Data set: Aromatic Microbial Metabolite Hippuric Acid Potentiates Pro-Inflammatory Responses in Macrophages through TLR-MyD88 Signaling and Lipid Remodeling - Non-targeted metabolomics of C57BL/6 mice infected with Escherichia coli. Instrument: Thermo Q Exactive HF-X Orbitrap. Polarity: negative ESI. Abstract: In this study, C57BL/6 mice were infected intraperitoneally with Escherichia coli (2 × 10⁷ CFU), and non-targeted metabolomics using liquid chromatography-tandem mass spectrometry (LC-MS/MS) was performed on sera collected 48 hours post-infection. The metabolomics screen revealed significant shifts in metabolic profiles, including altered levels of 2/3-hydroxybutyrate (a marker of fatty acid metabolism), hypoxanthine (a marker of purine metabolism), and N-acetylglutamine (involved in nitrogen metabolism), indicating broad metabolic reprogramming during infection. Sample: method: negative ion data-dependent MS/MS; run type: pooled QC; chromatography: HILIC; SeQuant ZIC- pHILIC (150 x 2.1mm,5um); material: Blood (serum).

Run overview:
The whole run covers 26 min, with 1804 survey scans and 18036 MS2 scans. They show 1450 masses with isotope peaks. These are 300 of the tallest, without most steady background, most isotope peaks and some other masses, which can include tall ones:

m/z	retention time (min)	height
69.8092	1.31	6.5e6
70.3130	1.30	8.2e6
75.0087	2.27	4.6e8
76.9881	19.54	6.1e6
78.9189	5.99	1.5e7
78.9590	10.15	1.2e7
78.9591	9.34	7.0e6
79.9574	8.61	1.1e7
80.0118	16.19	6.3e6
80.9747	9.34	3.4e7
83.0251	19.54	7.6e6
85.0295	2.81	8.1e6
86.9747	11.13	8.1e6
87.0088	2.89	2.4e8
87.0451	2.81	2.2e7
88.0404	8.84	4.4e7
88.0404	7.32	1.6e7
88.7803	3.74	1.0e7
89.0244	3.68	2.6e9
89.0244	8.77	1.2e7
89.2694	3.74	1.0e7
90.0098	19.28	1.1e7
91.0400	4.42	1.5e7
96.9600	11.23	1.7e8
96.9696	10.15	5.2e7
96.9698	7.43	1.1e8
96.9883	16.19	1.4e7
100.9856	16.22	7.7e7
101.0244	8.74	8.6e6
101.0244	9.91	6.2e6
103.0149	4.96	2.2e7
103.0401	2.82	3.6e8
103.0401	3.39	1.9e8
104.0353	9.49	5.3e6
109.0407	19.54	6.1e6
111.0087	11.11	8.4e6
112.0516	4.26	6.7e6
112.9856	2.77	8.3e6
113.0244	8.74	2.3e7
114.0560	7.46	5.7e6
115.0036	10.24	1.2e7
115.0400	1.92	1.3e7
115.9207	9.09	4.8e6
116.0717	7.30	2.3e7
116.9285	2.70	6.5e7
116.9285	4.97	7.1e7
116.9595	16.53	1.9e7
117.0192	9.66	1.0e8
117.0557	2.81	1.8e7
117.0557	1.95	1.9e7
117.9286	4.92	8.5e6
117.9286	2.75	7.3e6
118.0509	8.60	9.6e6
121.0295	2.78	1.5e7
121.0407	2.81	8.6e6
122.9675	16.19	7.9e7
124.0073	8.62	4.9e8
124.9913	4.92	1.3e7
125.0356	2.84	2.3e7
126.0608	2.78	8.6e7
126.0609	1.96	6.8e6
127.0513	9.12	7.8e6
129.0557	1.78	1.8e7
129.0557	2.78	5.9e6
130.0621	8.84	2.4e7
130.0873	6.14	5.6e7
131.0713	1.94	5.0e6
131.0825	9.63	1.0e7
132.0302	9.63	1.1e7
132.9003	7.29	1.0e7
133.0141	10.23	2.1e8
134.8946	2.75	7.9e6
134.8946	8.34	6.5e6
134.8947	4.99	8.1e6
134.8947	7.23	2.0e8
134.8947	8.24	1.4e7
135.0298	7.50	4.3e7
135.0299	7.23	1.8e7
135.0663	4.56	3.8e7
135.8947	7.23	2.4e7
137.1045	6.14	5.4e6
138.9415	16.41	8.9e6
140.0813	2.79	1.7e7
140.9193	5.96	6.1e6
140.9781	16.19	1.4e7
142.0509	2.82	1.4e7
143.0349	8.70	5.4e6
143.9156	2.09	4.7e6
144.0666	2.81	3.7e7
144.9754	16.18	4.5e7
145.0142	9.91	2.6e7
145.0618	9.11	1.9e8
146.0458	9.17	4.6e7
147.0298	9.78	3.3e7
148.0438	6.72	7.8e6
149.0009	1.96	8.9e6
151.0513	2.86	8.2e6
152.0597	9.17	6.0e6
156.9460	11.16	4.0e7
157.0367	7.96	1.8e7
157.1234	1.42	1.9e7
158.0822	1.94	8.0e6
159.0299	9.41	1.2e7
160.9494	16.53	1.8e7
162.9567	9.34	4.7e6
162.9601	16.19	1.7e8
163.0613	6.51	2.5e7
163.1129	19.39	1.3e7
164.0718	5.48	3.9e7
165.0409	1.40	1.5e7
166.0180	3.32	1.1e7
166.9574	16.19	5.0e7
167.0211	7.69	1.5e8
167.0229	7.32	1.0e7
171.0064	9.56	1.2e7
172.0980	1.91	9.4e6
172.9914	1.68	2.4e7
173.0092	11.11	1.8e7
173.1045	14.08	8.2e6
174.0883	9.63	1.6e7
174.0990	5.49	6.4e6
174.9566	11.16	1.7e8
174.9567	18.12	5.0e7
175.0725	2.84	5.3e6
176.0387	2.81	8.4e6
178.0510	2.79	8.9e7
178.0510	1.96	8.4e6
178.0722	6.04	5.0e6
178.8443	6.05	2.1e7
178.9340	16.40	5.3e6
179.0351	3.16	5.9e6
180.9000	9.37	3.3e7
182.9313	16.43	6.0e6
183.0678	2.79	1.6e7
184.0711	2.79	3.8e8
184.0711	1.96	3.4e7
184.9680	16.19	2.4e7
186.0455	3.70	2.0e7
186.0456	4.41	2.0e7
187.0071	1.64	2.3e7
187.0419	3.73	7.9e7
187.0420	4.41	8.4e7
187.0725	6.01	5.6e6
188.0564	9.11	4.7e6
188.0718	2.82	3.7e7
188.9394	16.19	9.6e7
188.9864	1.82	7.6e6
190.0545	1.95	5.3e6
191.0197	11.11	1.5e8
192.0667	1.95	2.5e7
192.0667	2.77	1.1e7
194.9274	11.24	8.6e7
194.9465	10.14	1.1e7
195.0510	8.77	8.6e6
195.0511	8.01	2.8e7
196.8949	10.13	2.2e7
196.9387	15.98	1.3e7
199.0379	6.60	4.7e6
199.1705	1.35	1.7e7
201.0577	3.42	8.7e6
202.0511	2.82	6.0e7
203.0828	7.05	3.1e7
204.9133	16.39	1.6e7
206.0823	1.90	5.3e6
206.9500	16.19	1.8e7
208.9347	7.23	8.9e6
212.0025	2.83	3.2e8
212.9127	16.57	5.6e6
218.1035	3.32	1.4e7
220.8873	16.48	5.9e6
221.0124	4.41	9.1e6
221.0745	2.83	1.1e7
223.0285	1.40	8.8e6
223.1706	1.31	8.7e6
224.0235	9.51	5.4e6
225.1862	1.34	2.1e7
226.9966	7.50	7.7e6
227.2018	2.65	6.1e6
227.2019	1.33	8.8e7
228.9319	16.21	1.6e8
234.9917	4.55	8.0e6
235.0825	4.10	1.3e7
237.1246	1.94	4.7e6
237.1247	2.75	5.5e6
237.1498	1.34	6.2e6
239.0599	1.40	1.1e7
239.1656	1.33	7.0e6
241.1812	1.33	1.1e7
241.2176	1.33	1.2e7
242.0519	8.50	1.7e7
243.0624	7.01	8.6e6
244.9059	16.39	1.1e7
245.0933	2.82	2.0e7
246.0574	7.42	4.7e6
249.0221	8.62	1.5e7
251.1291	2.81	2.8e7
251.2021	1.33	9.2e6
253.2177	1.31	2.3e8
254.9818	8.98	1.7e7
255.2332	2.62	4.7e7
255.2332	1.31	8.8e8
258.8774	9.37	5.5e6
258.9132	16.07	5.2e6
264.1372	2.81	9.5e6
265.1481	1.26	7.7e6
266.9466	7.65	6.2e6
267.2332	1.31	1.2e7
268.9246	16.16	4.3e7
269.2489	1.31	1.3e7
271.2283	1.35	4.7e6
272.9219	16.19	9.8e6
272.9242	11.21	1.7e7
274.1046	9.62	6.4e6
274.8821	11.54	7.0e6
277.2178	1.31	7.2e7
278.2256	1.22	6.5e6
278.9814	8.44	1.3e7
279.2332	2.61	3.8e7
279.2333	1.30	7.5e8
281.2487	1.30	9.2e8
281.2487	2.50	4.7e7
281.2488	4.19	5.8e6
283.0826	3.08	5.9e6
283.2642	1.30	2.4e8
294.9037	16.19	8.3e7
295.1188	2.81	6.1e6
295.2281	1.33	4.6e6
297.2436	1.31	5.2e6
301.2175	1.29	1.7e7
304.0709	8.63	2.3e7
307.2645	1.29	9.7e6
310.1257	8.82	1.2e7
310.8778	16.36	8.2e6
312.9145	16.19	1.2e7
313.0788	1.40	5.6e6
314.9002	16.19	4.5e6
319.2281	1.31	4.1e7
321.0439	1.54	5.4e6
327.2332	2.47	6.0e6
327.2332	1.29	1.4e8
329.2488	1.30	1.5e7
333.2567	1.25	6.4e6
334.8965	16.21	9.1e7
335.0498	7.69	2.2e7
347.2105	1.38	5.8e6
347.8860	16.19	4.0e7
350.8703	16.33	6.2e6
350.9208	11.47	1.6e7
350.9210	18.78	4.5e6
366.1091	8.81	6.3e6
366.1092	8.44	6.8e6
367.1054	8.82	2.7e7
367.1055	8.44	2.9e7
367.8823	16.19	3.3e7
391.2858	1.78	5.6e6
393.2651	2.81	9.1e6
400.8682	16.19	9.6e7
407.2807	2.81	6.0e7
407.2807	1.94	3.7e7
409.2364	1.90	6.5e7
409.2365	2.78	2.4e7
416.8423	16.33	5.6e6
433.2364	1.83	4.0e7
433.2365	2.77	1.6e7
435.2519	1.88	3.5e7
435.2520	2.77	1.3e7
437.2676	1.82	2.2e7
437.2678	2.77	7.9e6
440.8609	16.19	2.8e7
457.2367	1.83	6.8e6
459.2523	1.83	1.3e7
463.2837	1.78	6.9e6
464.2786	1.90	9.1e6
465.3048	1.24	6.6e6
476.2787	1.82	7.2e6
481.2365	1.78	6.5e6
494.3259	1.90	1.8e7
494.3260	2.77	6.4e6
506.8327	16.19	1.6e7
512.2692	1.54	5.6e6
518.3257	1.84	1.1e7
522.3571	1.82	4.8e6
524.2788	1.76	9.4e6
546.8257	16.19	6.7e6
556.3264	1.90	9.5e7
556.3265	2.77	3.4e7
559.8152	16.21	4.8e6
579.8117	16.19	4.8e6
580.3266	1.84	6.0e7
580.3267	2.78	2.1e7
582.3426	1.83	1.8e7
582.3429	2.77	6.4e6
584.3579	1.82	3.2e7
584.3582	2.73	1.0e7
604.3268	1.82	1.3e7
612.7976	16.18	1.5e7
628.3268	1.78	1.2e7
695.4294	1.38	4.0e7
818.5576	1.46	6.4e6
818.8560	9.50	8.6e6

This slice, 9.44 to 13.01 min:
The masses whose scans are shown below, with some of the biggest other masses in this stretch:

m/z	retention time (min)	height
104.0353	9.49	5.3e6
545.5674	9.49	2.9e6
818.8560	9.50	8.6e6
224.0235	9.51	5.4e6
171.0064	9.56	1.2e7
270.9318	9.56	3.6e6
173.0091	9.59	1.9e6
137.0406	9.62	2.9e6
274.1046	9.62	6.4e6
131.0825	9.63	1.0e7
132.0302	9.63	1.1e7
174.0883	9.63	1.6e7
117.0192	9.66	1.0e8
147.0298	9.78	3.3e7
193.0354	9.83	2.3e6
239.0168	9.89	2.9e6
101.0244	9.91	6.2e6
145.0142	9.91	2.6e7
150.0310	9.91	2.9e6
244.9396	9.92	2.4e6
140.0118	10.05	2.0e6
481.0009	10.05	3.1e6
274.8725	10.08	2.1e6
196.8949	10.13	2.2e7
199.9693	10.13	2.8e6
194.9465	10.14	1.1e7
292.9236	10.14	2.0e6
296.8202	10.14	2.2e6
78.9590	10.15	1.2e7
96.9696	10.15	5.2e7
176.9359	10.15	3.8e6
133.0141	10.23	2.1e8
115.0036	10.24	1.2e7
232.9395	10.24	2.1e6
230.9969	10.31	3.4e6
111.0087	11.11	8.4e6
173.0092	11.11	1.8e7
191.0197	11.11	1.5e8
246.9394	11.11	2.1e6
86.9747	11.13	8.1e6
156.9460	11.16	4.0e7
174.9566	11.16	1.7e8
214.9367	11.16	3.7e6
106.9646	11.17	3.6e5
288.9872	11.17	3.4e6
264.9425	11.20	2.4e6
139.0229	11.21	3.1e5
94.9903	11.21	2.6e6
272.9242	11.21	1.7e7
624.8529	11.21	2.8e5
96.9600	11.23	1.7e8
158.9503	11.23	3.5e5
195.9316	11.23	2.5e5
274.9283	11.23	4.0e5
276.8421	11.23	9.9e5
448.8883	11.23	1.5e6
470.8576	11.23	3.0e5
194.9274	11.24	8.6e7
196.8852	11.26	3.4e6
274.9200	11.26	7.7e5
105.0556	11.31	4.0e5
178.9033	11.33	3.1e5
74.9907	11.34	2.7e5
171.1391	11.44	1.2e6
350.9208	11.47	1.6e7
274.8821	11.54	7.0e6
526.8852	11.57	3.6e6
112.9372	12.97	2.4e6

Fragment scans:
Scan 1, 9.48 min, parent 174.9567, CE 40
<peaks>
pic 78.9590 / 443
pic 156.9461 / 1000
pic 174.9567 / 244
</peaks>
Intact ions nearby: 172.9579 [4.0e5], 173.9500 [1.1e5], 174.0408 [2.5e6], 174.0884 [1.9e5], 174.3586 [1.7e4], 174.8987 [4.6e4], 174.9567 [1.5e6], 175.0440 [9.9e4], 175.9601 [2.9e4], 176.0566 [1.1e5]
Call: [M-H]- of CH6O6P2, probably Medronic acid, O=P(O)(O)CP(=O)(O)O. (p = 0.79). Class: Organic phosphonic acids and derivatives.
Candidates for CH6O6P2 [M-H]-, with the chance of each:
Medronic acid, O=P(O)(O)CP(=O)(O)O (79%)
[hydroxy(hydroxymethyl)phosphoryl]phosphonic acid, O=P(O)(O)P(=O)(O)CO (5%)
other (16%)
Peak formulas, by exact mass:
m/z 78.9590 O3P- metaphosphate
m/z 156.9461 CH3O5P2- (H2O lost)
m/z 174.9567 CH5O6P2- (precursor)

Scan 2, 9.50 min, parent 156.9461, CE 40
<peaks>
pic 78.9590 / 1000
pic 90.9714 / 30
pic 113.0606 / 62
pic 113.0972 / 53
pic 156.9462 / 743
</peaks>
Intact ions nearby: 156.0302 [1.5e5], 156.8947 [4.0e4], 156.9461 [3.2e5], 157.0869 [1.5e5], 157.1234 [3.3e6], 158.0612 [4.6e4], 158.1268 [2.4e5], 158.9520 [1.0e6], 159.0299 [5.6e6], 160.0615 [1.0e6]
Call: Elutes with scan 1, and the two masses fit one molecule, CH6O6P2, as [M-H]- there and [M-H-H2O]- here. From this scan alone: Likely inorganic or metal-containing ion. (p = 0.80) The spectrum may be mixed.

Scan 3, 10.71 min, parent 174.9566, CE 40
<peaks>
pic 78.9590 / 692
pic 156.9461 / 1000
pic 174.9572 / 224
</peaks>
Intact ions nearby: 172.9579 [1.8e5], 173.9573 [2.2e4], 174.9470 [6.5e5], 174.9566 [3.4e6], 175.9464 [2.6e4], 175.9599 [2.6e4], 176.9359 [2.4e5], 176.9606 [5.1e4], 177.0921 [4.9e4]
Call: [M-H]- of CH6O6P2, probably Medronic acid, O=P(O)(O)CP(=O)(O)O. (p = 0.81).
Candidates for CH6O6P2 [M-H]-, with the chance of each:
Medronic acid, O=P(O)(O)CP(=O)(O)O (81%)
other (19%)
Peak formulas, by exact mass:
m/z 78.9590 O3P- metaphosphate
m/z 156.9461 CH3O5P2- (H2O lost)
m/z 174.9572 CH5O6P2- (precursor)

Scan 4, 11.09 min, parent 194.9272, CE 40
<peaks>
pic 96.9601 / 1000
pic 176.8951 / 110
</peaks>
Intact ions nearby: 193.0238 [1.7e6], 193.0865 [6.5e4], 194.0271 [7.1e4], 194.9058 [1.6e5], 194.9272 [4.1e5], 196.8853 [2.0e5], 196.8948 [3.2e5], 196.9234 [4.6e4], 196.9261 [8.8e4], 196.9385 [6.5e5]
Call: Likely inorganic or metal-containing ion. (p = 0.80)

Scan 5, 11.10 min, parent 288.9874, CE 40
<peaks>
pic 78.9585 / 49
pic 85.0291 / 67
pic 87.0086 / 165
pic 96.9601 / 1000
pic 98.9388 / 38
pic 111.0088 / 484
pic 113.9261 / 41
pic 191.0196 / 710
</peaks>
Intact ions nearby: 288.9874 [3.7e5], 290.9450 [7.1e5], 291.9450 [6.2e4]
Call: The ion is C6H9O11S-. (p = 0.98).
Peak formulas, by exact mass:
m/z 85.0291 C4H5O2-
m/z 87.0086 C3H3O3-
m/z 96.9601 HO4S-
m/z 111.0088 C5H3O3-
m/z 191.0196 C6H7O7- (H2O4S lost)

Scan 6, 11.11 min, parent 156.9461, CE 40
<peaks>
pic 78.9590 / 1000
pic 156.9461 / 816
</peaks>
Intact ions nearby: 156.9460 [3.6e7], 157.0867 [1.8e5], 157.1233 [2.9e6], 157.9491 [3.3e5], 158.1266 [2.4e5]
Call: This mass peaks at the same time as that of scan 1, and the two masses fit one molecule, CH6O6P2, as [M-H]- there and [M-H-H2O]- here. Without that clue: Likely inorganic or metal-containing ion. This scan alone may not settle the call. (p = 0.78)

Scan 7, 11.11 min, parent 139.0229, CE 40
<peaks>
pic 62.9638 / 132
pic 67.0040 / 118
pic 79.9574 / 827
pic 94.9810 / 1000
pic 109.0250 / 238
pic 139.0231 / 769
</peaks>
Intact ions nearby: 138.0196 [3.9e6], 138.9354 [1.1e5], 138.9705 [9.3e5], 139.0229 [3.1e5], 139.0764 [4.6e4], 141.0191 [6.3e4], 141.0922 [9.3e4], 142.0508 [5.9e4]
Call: Likely inorganic or metal-containing ion. (p = 0.65) The spectrum may be mixed.

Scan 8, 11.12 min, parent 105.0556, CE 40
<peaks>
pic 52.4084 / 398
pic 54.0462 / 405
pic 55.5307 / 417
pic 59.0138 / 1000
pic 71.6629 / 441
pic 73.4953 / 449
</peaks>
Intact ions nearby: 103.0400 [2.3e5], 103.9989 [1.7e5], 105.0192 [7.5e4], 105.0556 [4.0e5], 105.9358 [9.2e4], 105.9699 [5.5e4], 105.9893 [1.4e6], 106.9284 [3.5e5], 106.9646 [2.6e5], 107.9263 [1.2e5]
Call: Tentative composition C4H9O3-. Another ion of the same compound would help confirm this. Some main peaks are unassigned, so the spectrum may be mixed.

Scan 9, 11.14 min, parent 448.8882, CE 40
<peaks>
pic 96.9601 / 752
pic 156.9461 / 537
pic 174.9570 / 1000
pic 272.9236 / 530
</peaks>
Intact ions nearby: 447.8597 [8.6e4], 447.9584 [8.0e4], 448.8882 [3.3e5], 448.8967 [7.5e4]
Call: Likely inorganic or metal-containing ion. (p = 0.80)

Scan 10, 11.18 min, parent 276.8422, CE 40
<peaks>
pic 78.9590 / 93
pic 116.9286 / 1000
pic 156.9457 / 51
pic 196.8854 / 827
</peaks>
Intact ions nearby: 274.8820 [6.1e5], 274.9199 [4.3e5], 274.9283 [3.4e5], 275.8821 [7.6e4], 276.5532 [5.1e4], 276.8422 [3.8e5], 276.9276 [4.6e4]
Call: Likely inorganic or metal-containing ion. (p = 0.80)

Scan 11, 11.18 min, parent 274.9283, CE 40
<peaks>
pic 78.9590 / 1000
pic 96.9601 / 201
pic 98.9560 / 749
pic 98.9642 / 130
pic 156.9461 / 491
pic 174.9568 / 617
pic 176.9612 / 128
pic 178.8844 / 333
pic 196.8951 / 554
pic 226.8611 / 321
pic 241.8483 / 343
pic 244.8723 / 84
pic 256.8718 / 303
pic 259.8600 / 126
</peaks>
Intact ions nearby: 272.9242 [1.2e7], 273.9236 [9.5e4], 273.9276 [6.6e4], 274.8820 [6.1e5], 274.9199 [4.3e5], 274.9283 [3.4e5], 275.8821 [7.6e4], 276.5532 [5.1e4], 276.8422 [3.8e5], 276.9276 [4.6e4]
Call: Likely inorganic or metal-containing ion. (p = 0.80) The spectrum may be mixed.

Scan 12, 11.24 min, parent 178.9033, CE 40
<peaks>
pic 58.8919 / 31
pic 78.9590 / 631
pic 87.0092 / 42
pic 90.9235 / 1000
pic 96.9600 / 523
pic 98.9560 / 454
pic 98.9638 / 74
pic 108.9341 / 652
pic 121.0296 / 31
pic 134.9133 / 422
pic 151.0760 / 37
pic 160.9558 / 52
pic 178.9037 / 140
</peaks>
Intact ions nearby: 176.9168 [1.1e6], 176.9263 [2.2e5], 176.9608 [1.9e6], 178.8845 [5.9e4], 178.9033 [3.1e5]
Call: Likely inorganic or metal-containing ion. (p = 0.80)

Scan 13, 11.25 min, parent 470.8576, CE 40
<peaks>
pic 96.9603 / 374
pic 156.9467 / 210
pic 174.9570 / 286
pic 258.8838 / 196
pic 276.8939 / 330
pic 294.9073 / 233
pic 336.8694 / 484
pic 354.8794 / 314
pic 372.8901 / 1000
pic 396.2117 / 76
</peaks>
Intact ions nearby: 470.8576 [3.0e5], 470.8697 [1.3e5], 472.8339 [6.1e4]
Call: Likely inorganic or metal-containing ion. (p = 0.65)

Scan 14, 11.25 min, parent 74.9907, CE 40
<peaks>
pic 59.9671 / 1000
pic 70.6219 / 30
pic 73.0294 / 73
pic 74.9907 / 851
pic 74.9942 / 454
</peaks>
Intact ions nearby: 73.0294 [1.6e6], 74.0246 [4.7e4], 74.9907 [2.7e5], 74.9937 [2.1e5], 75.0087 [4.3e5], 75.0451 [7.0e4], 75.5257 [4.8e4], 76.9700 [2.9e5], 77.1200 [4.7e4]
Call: Ion C2H3OS-, likely [M-H]- of C2H4OS; structure open. (p = 0.88) The spectrum may be mixed.
Candidates for C2H4OS [M-H]-, with the chance of each:
Thioacetic acid, CC(=O)S (43%)
other (57%)

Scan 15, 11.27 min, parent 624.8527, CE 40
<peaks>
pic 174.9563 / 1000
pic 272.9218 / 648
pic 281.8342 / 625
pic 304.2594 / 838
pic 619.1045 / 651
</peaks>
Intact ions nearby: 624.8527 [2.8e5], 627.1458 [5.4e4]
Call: Likely inorganic or metal-containing ion. (p = 0.65)

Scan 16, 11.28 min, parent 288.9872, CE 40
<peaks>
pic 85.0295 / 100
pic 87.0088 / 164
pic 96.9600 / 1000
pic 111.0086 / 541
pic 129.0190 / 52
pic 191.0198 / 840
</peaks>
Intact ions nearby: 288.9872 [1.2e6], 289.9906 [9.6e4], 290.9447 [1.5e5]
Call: The ion is C6H9O11S-. (p = 0.98).
Peak formulas, by exact mass:
m/z 85.0295 C4H5O2-
m/z 87.0088 C3H3O3-
m/z 96.9600 HO4S-
m/z 111.0086 C5H3O3-
m/z 129.0190 C5H5O4-
m/z 191.0198 C6H7O7- (H2O4S lost)

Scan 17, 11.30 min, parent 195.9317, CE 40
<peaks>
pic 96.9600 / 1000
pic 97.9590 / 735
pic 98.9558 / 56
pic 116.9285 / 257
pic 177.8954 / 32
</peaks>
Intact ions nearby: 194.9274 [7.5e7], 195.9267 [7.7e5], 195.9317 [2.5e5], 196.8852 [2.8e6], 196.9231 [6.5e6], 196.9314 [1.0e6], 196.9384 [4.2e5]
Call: Likely inorganic or metal-containing ion. (p = 0.80) The spectrum may be mixed.

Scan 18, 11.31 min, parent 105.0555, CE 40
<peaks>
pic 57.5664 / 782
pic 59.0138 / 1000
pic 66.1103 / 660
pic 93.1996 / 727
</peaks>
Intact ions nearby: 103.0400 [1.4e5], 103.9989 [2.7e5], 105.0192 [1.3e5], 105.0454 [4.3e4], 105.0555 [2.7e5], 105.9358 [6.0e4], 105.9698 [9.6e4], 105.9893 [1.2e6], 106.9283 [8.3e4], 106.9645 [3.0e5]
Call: Tentative composition C4H9O3-. Another ion of the same compound would help confirm this. Some main peaks are unassigned, so the spectrum may be mixed.

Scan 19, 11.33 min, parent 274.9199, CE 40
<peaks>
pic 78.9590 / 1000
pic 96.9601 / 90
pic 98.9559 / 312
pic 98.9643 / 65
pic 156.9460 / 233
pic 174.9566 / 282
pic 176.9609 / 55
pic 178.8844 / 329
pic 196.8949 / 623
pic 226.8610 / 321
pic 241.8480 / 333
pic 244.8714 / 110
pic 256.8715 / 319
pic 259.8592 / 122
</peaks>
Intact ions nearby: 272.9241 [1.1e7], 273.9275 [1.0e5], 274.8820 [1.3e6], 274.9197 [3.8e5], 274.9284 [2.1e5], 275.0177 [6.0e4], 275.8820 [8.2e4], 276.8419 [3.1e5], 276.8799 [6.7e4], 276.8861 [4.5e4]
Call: Likely inorganic or metal-containing ion. (p = 0.80) The spectrum may be mixed.

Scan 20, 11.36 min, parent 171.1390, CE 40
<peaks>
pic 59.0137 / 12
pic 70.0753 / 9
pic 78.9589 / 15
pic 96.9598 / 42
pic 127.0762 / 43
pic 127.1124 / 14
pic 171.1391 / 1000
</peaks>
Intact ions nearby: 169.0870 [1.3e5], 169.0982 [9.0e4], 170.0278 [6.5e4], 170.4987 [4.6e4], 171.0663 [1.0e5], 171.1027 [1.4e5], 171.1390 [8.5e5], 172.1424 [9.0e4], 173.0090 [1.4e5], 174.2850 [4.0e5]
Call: Ion C10H19O2-, likely [M-H]- of C10H20O2; structure open. (p = 0.99).
Peak formulas, by exact mass:
m/z 59.0137 C2H3O2-
m/z 127.0762 C7H11O2- (C3H8 lost)
m/z 127.1124 C8H15O- (C2H4O lost)
m/z 171.1391 C10H19O2- (precursor)

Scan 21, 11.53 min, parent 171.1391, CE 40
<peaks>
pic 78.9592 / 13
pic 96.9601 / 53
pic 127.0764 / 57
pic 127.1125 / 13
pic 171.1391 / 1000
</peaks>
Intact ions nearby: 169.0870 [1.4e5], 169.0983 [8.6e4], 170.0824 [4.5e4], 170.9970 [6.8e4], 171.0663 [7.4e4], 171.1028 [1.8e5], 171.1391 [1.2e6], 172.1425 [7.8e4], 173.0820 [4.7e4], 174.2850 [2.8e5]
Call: Ion C10H19O2-, likely [M-H]- of C10H20O2; structure open. (p = 0.99).
Peak formulas, by exact mass:
m/z 127.0764 C7H11O2- (C3H8 lost)
m/z 127.1125 C8H15O- (C2H4O lost)
m/z 171.1391 C10H19O2- (precursor)

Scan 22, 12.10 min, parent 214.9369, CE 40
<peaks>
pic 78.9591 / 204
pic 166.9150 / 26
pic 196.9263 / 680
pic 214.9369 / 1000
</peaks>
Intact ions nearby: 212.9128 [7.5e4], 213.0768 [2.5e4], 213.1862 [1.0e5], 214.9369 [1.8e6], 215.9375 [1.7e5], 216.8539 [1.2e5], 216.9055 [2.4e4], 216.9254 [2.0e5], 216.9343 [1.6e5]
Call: Likely inorganic or metal-containing ion. (p = 0.80)

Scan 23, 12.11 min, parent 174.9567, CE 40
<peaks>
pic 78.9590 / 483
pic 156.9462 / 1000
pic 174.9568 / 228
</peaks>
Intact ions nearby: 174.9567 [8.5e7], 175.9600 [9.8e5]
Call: [M-H]- of CH6O6P2, probably Medronic acid, O=P(O)(O)CP(=O)(O)O. (p = 0.81).
Candidates for CH6O6P2 [M-H]-, with the chance of each:
Medronic acid, O=P(O)(O)CP(=O)(O)O (81%)
other (19%)
Peak formulas, by exact mass:
m/z 78.9590 O3P- metaphosphate
m/z 156.9462 CH3O5P2- (H2O lost)
m/z 174.9568 CH5O6P2- (precursor)

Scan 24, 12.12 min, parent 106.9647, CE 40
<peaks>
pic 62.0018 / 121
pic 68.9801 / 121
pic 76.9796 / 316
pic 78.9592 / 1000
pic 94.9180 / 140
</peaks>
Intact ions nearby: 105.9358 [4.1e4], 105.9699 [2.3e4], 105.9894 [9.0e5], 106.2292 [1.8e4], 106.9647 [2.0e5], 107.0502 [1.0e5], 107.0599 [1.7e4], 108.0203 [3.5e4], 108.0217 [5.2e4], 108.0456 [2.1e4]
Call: Likely inorganic or metal-containing ion. (p = 0.65)

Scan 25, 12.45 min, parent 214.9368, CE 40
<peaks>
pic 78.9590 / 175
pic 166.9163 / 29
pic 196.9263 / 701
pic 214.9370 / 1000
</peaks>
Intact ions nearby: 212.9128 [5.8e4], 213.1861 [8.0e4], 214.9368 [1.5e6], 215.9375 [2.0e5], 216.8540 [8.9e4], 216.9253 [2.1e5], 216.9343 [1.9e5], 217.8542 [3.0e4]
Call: Likely inorganic or metal-containing ion. (p = 0.80)

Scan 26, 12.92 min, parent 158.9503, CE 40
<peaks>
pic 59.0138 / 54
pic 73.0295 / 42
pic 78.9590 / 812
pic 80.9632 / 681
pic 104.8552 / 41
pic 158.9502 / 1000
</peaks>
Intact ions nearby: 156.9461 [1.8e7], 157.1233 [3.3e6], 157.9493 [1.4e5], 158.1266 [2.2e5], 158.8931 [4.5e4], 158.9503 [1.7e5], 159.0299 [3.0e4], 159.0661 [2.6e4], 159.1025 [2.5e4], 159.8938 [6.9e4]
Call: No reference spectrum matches. No confident formula.

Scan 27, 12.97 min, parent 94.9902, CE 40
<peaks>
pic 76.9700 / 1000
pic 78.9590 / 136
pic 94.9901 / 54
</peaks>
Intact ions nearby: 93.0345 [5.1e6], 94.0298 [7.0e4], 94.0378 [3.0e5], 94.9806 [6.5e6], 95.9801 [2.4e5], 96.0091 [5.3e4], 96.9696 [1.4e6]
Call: Tentative composition CH4O3P-. Some main peaks are unassigned, so the spectrum may be mixed. The spectrum may be mixed.

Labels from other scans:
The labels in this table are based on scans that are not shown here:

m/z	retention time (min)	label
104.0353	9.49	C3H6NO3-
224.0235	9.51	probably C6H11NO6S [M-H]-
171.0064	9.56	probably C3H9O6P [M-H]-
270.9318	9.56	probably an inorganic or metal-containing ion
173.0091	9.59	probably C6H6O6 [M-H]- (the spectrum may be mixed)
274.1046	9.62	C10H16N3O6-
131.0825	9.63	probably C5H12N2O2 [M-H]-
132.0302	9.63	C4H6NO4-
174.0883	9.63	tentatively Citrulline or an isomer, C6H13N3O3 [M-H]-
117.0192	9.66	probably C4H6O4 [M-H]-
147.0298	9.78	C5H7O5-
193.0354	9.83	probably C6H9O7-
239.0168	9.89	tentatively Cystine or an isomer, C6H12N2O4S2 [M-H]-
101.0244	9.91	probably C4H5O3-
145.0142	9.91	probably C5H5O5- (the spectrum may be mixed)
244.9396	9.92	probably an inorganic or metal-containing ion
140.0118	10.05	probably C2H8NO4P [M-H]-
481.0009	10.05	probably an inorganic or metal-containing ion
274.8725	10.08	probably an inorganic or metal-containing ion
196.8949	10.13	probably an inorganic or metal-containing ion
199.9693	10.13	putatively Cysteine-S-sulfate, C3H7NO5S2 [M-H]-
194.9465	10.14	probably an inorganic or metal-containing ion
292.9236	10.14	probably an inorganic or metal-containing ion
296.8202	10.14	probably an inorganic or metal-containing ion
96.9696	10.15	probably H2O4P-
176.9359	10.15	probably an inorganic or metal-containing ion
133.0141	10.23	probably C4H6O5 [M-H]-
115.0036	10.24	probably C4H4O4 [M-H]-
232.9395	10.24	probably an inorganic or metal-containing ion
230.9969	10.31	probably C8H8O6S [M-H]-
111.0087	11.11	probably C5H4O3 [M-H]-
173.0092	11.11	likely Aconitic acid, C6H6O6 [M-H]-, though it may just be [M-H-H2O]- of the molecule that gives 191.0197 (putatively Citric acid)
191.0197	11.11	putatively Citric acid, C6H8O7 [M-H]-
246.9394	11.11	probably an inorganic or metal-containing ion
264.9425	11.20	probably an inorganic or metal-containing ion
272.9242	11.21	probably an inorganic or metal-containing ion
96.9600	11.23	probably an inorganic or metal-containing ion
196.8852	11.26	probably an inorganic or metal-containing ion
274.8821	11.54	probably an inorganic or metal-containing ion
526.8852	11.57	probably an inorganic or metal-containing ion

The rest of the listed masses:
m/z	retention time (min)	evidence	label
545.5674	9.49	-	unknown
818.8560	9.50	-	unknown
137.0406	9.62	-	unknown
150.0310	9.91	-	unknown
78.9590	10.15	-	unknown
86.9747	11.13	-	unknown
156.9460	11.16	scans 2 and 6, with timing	probably [M-H-H2O]- of the molecule that gives 174.9566 (likely Medronic acid)
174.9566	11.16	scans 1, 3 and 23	likely Medronic acid, CH6O6P2 [M-H]-
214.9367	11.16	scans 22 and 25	probably an inorganic or metal-containing ion
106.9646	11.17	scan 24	probably an inorganic or metal-containing ion
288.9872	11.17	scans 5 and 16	C6H9O11S-
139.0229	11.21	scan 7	probably an inorganic or metal-containing ion
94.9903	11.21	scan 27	tentatively CH4O3P- (the spectrum may be mixed)
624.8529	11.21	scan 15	probably an inorganic or metal-containing ion
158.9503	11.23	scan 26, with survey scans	probably an isotope peak of 156.9460
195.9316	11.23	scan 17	probably an inorganic or metal-containing ion
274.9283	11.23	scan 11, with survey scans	probably an isotope peak of 272.9242
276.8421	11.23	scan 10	probably an inorganic or metal-containing ion
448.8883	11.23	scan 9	probably an inorganic or metal-containing ion
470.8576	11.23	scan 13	probably an inorganic or metal-containing ion
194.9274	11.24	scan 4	probably an inorganic or metal-containing ion
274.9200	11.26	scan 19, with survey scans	probably an isotope peak of 272.9242
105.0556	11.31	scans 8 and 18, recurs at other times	tentatively C4H9O3- (the spectrum may be mixed) (perhaps background, or a peak's tail)
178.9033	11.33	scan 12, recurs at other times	probably an inorganic or metal-containing ion (perhaps background, or a peak's tail)
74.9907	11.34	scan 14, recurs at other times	probably C2H4OS [M-H]- (the spectrum may be mixed) (perhaps background, or a peak's tail)
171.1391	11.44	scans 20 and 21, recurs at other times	probably C10H20O2 [M-H]- (perhaps background, or a peak's tail)
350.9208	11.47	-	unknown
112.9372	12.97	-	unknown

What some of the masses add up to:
- At 11.16 min, 2 masses probably come from one molecule, likely Medronic acid (CH6O6P2): 174.9566 [M-H]- and 156.9460 [M-H-H2O]-.